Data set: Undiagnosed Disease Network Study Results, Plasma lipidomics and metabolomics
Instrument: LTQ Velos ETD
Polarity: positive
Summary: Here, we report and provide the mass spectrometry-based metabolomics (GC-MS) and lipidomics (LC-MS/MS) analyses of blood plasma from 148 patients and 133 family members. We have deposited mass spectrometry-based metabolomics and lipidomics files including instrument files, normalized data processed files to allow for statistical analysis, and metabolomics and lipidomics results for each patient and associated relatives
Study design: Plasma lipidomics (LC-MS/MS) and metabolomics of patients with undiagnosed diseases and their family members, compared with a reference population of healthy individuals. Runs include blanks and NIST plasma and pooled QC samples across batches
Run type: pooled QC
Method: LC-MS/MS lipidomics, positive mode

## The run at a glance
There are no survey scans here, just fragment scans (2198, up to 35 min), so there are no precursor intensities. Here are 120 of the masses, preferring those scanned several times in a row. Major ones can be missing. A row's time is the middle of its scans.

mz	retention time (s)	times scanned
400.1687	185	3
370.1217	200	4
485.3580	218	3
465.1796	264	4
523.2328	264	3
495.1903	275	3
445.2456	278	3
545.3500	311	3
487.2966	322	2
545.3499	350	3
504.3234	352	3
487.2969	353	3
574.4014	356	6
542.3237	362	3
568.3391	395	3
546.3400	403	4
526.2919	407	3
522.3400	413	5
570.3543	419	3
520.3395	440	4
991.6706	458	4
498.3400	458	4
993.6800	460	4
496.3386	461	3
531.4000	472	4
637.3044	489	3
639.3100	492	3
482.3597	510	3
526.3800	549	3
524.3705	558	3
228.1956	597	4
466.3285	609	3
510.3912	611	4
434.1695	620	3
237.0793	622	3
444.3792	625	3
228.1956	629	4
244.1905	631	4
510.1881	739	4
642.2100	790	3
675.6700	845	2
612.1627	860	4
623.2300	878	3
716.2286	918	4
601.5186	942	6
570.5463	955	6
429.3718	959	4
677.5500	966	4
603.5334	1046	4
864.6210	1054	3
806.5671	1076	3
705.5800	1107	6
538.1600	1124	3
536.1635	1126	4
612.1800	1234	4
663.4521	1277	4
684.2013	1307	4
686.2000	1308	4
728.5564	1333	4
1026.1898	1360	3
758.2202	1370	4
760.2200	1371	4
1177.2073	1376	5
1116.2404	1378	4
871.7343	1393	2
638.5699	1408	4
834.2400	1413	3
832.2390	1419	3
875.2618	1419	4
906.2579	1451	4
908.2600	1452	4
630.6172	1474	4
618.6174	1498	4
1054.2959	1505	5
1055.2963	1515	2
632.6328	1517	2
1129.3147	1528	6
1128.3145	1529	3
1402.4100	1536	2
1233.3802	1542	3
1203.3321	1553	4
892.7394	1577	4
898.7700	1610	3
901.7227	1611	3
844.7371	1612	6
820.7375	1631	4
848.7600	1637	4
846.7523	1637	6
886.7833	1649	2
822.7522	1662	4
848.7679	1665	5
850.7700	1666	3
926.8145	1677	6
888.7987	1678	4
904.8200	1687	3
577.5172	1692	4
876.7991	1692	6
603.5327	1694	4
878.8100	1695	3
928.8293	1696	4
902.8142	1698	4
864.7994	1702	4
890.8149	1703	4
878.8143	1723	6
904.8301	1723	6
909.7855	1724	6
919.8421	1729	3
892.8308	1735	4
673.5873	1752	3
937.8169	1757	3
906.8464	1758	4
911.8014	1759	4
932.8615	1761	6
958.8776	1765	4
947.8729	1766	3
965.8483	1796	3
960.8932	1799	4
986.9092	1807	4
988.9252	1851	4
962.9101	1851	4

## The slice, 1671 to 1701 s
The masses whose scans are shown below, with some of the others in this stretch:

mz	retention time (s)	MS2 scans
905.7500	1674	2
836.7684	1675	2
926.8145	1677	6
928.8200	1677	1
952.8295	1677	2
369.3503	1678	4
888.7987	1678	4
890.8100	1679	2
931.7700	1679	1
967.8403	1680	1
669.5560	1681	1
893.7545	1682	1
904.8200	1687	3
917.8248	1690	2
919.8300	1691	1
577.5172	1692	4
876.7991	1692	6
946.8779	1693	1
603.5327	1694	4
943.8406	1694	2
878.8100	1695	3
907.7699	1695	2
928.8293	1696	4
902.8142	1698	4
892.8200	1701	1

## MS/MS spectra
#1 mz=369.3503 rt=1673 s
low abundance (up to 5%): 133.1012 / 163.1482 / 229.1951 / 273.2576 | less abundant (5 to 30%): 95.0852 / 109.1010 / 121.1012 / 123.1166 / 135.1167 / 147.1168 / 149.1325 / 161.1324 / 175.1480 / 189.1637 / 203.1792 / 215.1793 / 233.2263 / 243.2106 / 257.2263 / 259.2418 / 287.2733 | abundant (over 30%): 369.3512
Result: The ion is C27H45+. Estimated probability 1.00. Class: Steroids and steroid derivatives.
Peak assignments: 95.0852 C7H11+; 109.1010 C8H13+; 121.1012 C9H13+; 123.1166 C9H15+; 133.1012 C10H13+; 135.1167 C10H15+; 147.1168 C11H15+; 149.1325 C11H17+; 161.1324 C12H17+; 163.1482 C12H19+; 175.1480 C13H19+ loss of C14H26; 189.1637 C14H21+ loss of C13H24; 203.1792 C15H23+ loss of C12H22; 215.1793 C16H23+ loss of C11H22; 229.1951 C17H25+ loss of C10H20; 233.2263 C17H29+ loss of C10H16; 243.2106 C18H27+ loss of C9H18; 257.2263 C19H29+ loss of C8H16; 259.2418 C19H31+ loss of C8H14; 273.2576 C20H33+ loss of C7H12; 287.2733 C21H35+ loss of C6H10; 369.3512 precursor

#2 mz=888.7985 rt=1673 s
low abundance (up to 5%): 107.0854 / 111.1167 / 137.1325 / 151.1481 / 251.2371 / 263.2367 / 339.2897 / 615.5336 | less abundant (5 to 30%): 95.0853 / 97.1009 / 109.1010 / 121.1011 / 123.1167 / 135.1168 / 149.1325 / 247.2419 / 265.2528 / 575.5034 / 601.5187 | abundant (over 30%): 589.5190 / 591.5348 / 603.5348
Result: triacylglycerol; TG 53:3; C56H102O6; [M+NH4]+. Sum composition; the individual chains are not resolved.
Peak assignments: 95.0853 C7H11+; 97.1009 C7H13+; 109.1010 C8H13+; 111.1167 C8H15+; 121.1011 C9H13+; 123.1167 C9H15+; 135.1168 C10H15+; 137.1325 C10H17+; 149.1325 C11H17+; 247.2419 C18H31+; 251.2371 C17H31O+; 263.2367 C18H31O+; 265.2528 C18H33O+; 339.2897 C21H39O3+; 575.5034 C37H67O4+; 589.5190 C38H69O4+; 591.5348 C38H71O4+; 601.5187 C39H69O4+; 603.5348 C39H71O4+

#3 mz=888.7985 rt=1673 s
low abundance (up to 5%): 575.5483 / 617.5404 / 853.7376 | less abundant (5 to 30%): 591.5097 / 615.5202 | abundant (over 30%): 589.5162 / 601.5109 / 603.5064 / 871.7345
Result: Best ion formula, uncertain: C56H106NO6+.

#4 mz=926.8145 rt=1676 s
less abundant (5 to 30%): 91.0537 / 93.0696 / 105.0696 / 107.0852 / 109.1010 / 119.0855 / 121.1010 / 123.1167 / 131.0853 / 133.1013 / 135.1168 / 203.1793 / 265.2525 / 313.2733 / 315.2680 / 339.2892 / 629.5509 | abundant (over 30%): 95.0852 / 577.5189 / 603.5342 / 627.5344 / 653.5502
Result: [M+NH4]+ of TG 56:5, C59H104O6 (rule-based lipid annotation).
Peak assignments: 91.0537 C7H7+; 93.0696 C7H9+; 95.0852 C7H11+; 105.0696 C8H9+; 107.0852 C8H11+; 109.1010 C8H13+; 119.0855 C9H11+; 121.1010 C9H13+; 123.1167 C9H15+; 131.0853 C10H11+; 133.1013 C10H13+; 135.1168 C10H15+; 203.1793 C15H23+; 265.2525 C18H33O+; 313.2733 C19H37O3+; 315.2680 C22H35O+; 339.2892 C21H39O3+; 577.5189 C37H69O4+; 603.5342 C39H71O4+; 627.5344 C41H71O4+; 629.5509 C41H73O4+; 653.5502 C43H73O4+

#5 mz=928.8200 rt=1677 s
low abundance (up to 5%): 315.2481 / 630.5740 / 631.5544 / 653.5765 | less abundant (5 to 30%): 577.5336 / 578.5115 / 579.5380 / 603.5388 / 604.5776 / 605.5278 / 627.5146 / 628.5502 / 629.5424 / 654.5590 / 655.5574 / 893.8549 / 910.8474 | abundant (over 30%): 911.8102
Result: Best ion formula, uncertain: C59H108NO6+. What was isolated is the M+2 isotope of that ion.

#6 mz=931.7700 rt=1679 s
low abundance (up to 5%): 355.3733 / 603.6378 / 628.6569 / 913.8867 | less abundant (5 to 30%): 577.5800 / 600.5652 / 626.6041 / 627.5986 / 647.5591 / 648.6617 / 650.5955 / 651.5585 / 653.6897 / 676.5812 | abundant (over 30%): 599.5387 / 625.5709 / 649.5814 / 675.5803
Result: Comes out with scan 4, and together they fit one molecule, C59H104O6, as [M+NH4]+ there and [M+Na]+ here. That would make the ion C59H104NaO6+.

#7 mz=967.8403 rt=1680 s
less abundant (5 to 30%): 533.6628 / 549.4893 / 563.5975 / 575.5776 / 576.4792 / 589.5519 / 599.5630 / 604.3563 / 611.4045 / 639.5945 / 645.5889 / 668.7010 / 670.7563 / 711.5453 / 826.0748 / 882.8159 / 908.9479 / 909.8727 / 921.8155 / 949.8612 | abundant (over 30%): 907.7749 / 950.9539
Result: Best ion formula, uncertain: C61H111N2O6+. This ion alone may not settle the call.

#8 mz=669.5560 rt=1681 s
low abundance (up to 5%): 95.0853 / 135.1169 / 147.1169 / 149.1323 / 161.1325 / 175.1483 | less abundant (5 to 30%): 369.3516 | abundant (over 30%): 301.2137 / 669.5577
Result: A weak lead: CE 18:3, C45H74O2, [M+Na]+. Estimated probability 0.55.
Peak assignments: 147.1169 C11H15+; 161.1325 C12H17+; 301.2137 C18H30NaO2+; 369.3516 C27H45+; 669.5577 precursor

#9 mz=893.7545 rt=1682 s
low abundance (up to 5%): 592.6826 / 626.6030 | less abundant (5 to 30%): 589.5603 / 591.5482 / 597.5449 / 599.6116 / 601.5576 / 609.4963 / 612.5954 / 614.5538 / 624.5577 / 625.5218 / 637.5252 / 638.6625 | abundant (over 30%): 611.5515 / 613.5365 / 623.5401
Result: Appears at about the same time as scan 2, and the two masses fit one molecule, C56H102O6, as [M+NH4]+ there and [M+Na]+ here. That would make the ion C56H102NaO6+.

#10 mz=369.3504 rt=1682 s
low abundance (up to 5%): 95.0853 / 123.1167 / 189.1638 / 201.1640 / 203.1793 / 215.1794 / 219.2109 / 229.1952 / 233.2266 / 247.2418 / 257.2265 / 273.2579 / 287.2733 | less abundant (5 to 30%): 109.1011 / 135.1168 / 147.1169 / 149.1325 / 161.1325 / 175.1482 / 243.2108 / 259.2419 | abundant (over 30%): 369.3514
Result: The ion is C27H45+. Estimated probability 1.00. Class: Steroids and steroid derivatives.
Peak assignments: 95.0853 C7H11+; 109.1011 C8H13+; 123.1167 C9H15+; 135.1168 C10H15+; 147.1169 C11H15+; 149.1325 C11H17+; 161.1325 C12H17+; 175.1482 C13H19+ loss of C14H26; 189.1638 C14H21+ loss of C13H24; 201.1640 C15H21+ loss of C12H24; 203.1793 C15H23+ loss of C12H22; 215.1794 C16H23+ loss of C11H22; 219.2109 C16H27+ loss of C11H18; 229.1952 C17H25+ loss of C10H20; 233.2266 C17H29+ loss of C10H16; 243.2108 C18H27+ loss of C9H18; 247.2418 C18H31+ loss of C9H14; 257.2265 C19H29+ loss of C8H16; 259.2419 C19H31+ loss of C8H14; 273.2579 C20H33+ loss of C7H12; 287.2733 C21H35+ loss of C6H10; 369.3514 precursor

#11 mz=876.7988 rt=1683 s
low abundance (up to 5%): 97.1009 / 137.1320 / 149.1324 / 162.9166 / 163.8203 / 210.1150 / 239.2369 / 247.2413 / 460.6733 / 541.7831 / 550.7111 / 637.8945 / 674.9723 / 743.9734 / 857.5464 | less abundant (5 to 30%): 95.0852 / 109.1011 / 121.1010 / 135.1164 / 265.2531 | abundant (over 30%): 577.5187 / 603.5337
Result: triacylglycerol; TG 52:2; C55H102O6; [M+NH4]+.
Peak assignments: 95.0852 C7H11+; 97.1009 C7H13+; 109.1011 C8H13+; 121.1010 C9H13+; 135.1164 C10H15+; 137.1320 C10H17+; 239.2369 C16H31O+; 247.2413 C18H31+; 265.2531 C18H33O+; 577.5187 C37H69O4+; 603.5337 C39H71O4+

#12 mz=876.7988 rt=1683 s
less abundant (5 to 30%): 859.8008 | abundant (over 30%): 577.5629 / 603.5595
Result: Best ion formula, uncertain: C55H106NO6+.

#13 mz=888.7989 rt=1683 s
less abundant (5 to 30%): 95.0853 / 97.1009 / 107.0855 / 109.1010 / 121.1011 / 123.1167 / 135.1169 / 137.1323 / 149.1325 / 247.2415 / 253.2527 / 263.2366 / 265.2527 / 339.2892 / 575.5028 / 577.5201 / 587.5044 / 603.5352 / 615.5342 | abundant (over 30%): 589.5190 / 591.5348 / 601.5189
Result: [M+NH4]+ of TG 53:3, C56H102O6 (rule-based lipid annotation).
Peak assignments: 95.0853 C7H11+; 97.1009 C7H13+; 107.0855 C8H11+; 109.1010 C8H13+; 121.1011 C9H13+; 123.1167 C9H15+; 135.1169 C10H15+; 137.1323 C10H17+; 149.1325 C11H17+; 247.2415 C18H31+; 253.2527 C17H33O+; 263.2366 C18H31O+; 265.2527 C18H33O+; 339.2892 C21H39O3+; 575.5028 C37H67O4+; 577.5201 C37H69O4+; 587.5044 C38H67O4+; 589.5190 C38H69O4+; 591.5348 C38H71O4+; 601.5189 C39H69O4+; 603.5352 C39H71O4+; 615.5342 C40H71O4+

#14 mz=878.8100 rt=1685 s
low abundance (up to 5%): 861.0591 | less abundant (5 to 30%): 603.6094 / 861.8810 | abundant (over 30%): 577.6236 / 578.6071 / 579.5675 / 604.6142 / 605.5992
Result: Best ion formula, uncertain: C55H106NO6+. What was isolated is the M+2 isotope of that ion.

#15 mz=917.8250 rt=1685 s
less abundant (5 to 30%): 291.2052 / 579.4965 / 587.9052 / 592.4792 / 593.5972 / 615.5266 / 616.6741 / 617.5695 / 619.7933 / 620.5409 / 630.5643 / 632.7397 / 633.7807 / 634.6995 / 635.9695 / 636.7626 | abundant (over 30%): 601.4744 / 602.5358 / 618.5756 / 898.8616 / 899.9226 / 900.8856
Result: Best ion formula, uncertain: C57H109N2O6+. This scan alone may not settle the call.

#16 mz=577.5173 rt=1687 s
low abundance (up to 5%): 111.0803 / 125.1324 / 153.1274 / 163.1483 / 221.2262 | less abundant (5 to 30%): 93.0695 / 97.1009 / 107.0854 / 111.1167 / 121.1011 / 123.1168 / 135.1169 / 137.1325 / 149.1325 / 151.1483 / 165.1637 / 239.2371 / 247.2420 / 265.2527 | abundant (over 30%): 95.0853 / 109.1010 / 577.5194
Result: The ion is C37H69O4+. Estimated probability 1.00. Class: Glycerolipids.
Peak assignments: 93.0695 C7H9+; 95.0853 C7H11+; 97.1009 C7H13+; 107.0854 C8H11+; 109.1010 C8H13+; 111.0803 C7H11O+; 111.1167 C8H15+; 121.1011 C9H13+; 123.1168 C9H15+; 125.1324 C9H17+; 135.1169 C10H15+; 137.1325 C10H17+; 149.1325 C11H17+; 151.1483 C11H19+; 153.1274 C10H17O+; 163.1483 C12H19+; 165.1637 C12H21+; 221.2262 C16H29+; 239.2371 C16H31O+; 247.2420 C18H31+; 265.2527 C18H33O+; 577.5194 precursor

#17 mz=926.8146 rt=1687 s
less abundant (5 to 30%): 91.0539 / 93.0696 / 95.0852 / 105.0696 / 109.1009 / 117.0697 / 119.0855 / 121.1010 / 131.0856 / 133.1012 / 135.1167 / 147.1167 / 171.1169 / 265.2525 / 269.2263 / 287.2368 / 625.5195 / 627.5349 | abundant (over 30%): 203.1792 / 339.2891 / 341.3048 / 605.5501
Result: Level 3: TG 56:5 | C59H104O6 | [M+NH4]+. Sum composition; the individual chains are not resolved.
Peak assignments: 91.0539 C7H7+; 93.0696 C7H9+; 95.0852 C7H11+; 105.0696 C8H9+; 109.1009 C8H13+; 117.0697 C9H9+; 119.0855 C9H11+; 121.1010 C9H13+; 131.0856 C10H11+; 133.1012 C10H13+; 135.1167 C10H15+; 147.1167 C11H15+; 171.1169 C13H15+; 203.1792 C15H23+; 265.2525 C18H33O+; 269.2263 C20H29+; 287.2368 C20H31O+; 339.2891 C21H39O3+; 341.3048 C21H41O3+; 605.5501 C39H73O4+; 625.5195 C41H69O4+; 627.5349 C41H71O4+

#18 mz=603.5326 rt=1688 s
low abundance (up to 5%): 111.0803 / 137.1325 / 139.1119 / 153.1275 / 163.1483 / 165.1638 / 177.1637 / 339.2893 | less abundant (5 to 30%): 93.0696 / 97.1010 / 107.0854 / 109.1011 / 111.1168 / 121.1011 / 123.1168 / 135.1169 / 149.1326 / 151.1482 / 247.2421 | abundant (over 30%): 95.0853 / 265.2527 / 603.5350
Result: The ion is C39H71O4+. Estimated probability 1.00. Class: Glycerolipids.
Peak assignments: 93.0696 C7H9+; 95.0853 C7H11+; 97.1010 C7H13+; 107.0854 C8H11+; 109.1011 C8H13+; 111.0803 C7H11O+; 111.1168 C8H15+; 121.1011 C9H13+; 123.1168 C9H15+; 135.1169 C10H15+; 137.1325 C10H17+; 139.1119 C9H15O+; 149.1326 C11H17+; 151.1482 C11H19+; 153.1275 C10H17O+; 163.1483 C12H19+; 165.1638 C12H21+; 177.1637 C13H21+; 247.2421 C18H31+; 265.2527 C18H33O+; 339.2893 C21H39O3+; 603.5350 precursor

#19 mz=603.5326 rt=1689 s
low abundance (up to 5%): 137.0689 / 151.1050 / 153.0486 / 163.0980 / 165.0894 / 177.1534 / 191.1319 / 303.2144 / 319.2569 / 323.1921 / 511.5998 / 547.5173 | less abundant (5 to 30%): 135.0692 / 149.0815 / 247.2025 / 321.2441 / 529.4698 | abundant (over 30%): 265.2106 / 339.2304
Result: Best ion formula, uncertain: C39H71O4+. This scan alone may not settle the call. Much of the strong signal is not assigned to this ion.

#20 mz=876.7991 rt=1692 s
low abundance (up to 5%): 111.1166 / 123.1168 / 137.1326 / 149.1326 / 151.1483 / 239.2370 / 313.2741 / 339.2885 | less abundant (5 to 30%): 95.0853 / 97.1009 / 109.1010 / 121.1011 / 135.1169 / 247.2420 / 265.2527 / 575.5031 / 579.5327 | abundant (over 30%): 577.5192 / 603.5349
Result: [M+NH4]+ of TG 52:2, C55H102O6 (rule-based lipid annotation).
Peak assignments: 95.0853 C7H11+; 97.1009 C7H13+; 109.1010 C8H13+; 121.1011 C9H13+; 123.1168 C9H15+; 135.1169 C10H15+; 239.2370 C16H31O+; 247.2420 C18H31+; 265.2527 C18H33O+; 575.5031 C37H67O4+; 577.5192 C37H69O4+; 579.5327 C37H71O4+; 603.5349 C39H71O4+

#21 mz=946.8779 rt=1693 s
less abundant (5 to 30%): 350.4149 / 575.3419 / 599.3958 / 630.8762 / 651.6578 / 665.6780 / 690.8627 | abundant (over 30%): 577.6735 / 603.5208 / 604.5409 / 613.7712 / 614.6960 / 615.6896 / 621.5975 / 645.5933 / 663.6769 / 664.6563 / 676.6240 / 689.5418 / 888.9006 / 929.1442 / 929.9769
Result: Best ion formula, uncertain: C60H116NO6+.

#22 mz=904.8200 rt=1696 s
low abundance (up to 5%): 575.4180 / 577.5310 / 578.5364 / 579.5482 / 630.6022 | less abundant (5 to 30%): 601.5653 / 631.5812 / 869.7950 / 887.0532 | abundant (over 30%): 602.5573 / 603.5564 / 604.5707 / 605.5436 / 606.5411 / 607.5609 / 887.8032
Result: The ion is C57H108NO6+. What was isolated is the M+2 isotope of that ion.

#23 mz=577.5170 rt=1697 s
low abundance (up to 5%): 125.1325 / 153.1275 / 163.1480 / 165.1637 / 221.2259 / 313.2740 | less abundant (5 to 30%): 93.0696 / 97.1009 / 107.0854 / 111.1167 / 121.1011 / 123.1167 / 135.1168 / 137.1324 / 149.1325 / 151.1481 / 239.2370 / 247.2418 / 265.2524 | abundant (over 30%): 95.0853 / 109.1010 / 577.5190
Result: The ion is C37H69O4+. Estimated probability 1.00. Class: Glycerolipids.
Peak assignments: 93.0696 C7H9+; 95.0853 C7H11+; 97.1009 C7H13+; 107.0854 C8H11+; 109.1010 C8H13+; 111.1167 C8H15+; 121.1011 C9H13+; 123.1167 C9H15+; 125.1325 C9H17+; 135.1168 C10H15+; 137.1324 C10H17+; 149.1325 C11H17+; 151.1481 C11H19+; 153.1275 C10H17O+; 163.1480 C12H19+; 165.1637 C12H21+; 221.2259 C16H29+; 239.2370 C16H31O+; 247.2418 C18H31+; 265.2524 C18H33O+; 313.2740 C19H37O3+; 577.5190 precursor

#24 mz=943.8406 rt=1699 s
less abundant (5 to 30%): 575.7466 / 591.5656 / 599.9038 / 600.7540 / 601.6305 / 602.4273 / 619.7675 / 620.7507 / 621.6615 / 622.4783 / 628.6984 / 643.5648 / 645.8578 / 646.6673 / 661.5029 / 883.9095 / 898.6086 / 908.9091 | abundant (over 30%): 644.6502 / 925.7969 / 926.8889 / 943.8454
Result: Best ion formula, uncertain: C59H111N2O6+. This ion alone may not settle the call.

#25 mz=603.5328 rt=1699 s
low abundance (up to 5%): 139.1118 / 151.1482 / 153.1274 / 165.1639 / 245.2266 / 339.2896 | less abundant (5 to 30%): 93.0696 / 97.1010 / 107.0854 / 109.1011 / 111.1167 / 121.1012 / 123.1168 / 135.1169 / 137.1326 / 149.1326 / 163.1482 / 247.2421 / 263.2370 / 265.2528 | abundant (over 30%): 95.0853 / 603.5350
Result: The ion is C39H71O4+. Estimated probability 1.00. Class: Glycerolipids.
Peak assignments: 93.0696 C7H9+; 95.0853 C7H11+; 97.1010 C7H13+; 107.0854 C8H11+; 109.1011 C8H13+; 111.1167 C8H15+; 121.1012 C9H13+; 123.1168 C9H15+; 135.1169 C10H15+; 137.1326 C10H17+; 139.1118 C9H15O+; 149.1326 C11H17+; 151.1482 C11H19+; 153.1274 C10H17O+; 163.1482 C12H19+; 165.1639 C12H21+; 245.2266 C18H29+; 247.2421 C18H31+; 263.2370 C18H31O+; 265.2528 C18H33O+; 339.2896 C21H39O3+; 603.5350 precursor

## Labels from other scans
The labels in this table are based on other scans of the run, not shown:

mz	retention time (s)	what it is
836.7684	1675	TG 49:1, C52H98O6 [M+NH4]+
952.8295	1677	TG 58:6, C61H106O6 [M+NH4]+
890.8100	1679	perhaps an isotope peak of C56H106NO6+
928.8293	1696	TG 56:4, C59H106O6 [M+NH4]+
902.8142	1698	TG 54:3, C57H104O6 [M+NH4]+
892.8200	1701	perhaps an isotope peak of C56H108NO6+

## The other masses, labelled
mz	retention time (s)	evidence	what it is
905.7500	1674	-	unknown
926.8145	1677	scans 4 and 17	TG 56:5, C59H104O6 [M+NH4]+
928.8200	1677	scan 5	perhaps an isotope peak of C59H108NO6+
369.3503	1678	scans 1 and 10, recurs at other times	C27H45+ (perhaps background, or a peak's tail)
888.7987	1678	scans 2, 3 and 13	TG 53:3, C56H102O6 [M+NH4]+
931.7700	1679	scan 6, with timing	probably [M+Na]+ of the molecule that gives 926.8145 (TG 56:5)
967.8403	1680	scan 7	tentatively C61H111N2O6+
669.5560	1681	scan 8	tentatively CE 18:3, C45H74O2 [M+Na]+
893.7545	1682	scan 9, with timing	probably [M+Na]+ of the molecule that gives 888.7987 (TG 53:3)
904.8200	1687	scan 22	perhaps an isotope peak of C57H108NO6+
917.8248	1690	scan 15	tentatively C57H109N2O6+
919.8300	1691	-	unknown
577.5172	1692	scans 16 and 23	C37H69O4+
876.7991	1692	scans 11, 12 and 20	TG 52:2, C55H102O6 [M+NH4]+
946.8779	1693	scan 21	tentatively C60H116NO6+
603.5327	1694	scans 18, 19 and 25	C39H71O4+
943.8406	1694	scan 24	tentatively C59H111N2O6+
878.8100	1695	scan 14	perhaps an isotope peak of C55H106NO6+
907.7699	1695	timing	probably [M+Na]+ of the molecule that gives 902.8142 (TG 54:3)

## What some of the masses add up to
- At 1677 s, 2 masses probably come from one molecule, TG 56:5 (C59H104O6): 926.8145 [M+NH4]+ and 931.7700 [M+Na]+.
- At 1678 s, 2 masses probably come from one molecule, TG 53:3 (C56H102O6): 888.7987 [M+NH4]+ and 893.7545 [M+Na]+.
- At 1698 s, 2 masses probably come from one molecule, TG 54:3 (C57H104O6): 902.8142 [M+NH4]+ and 907.7699 [M+Na]+.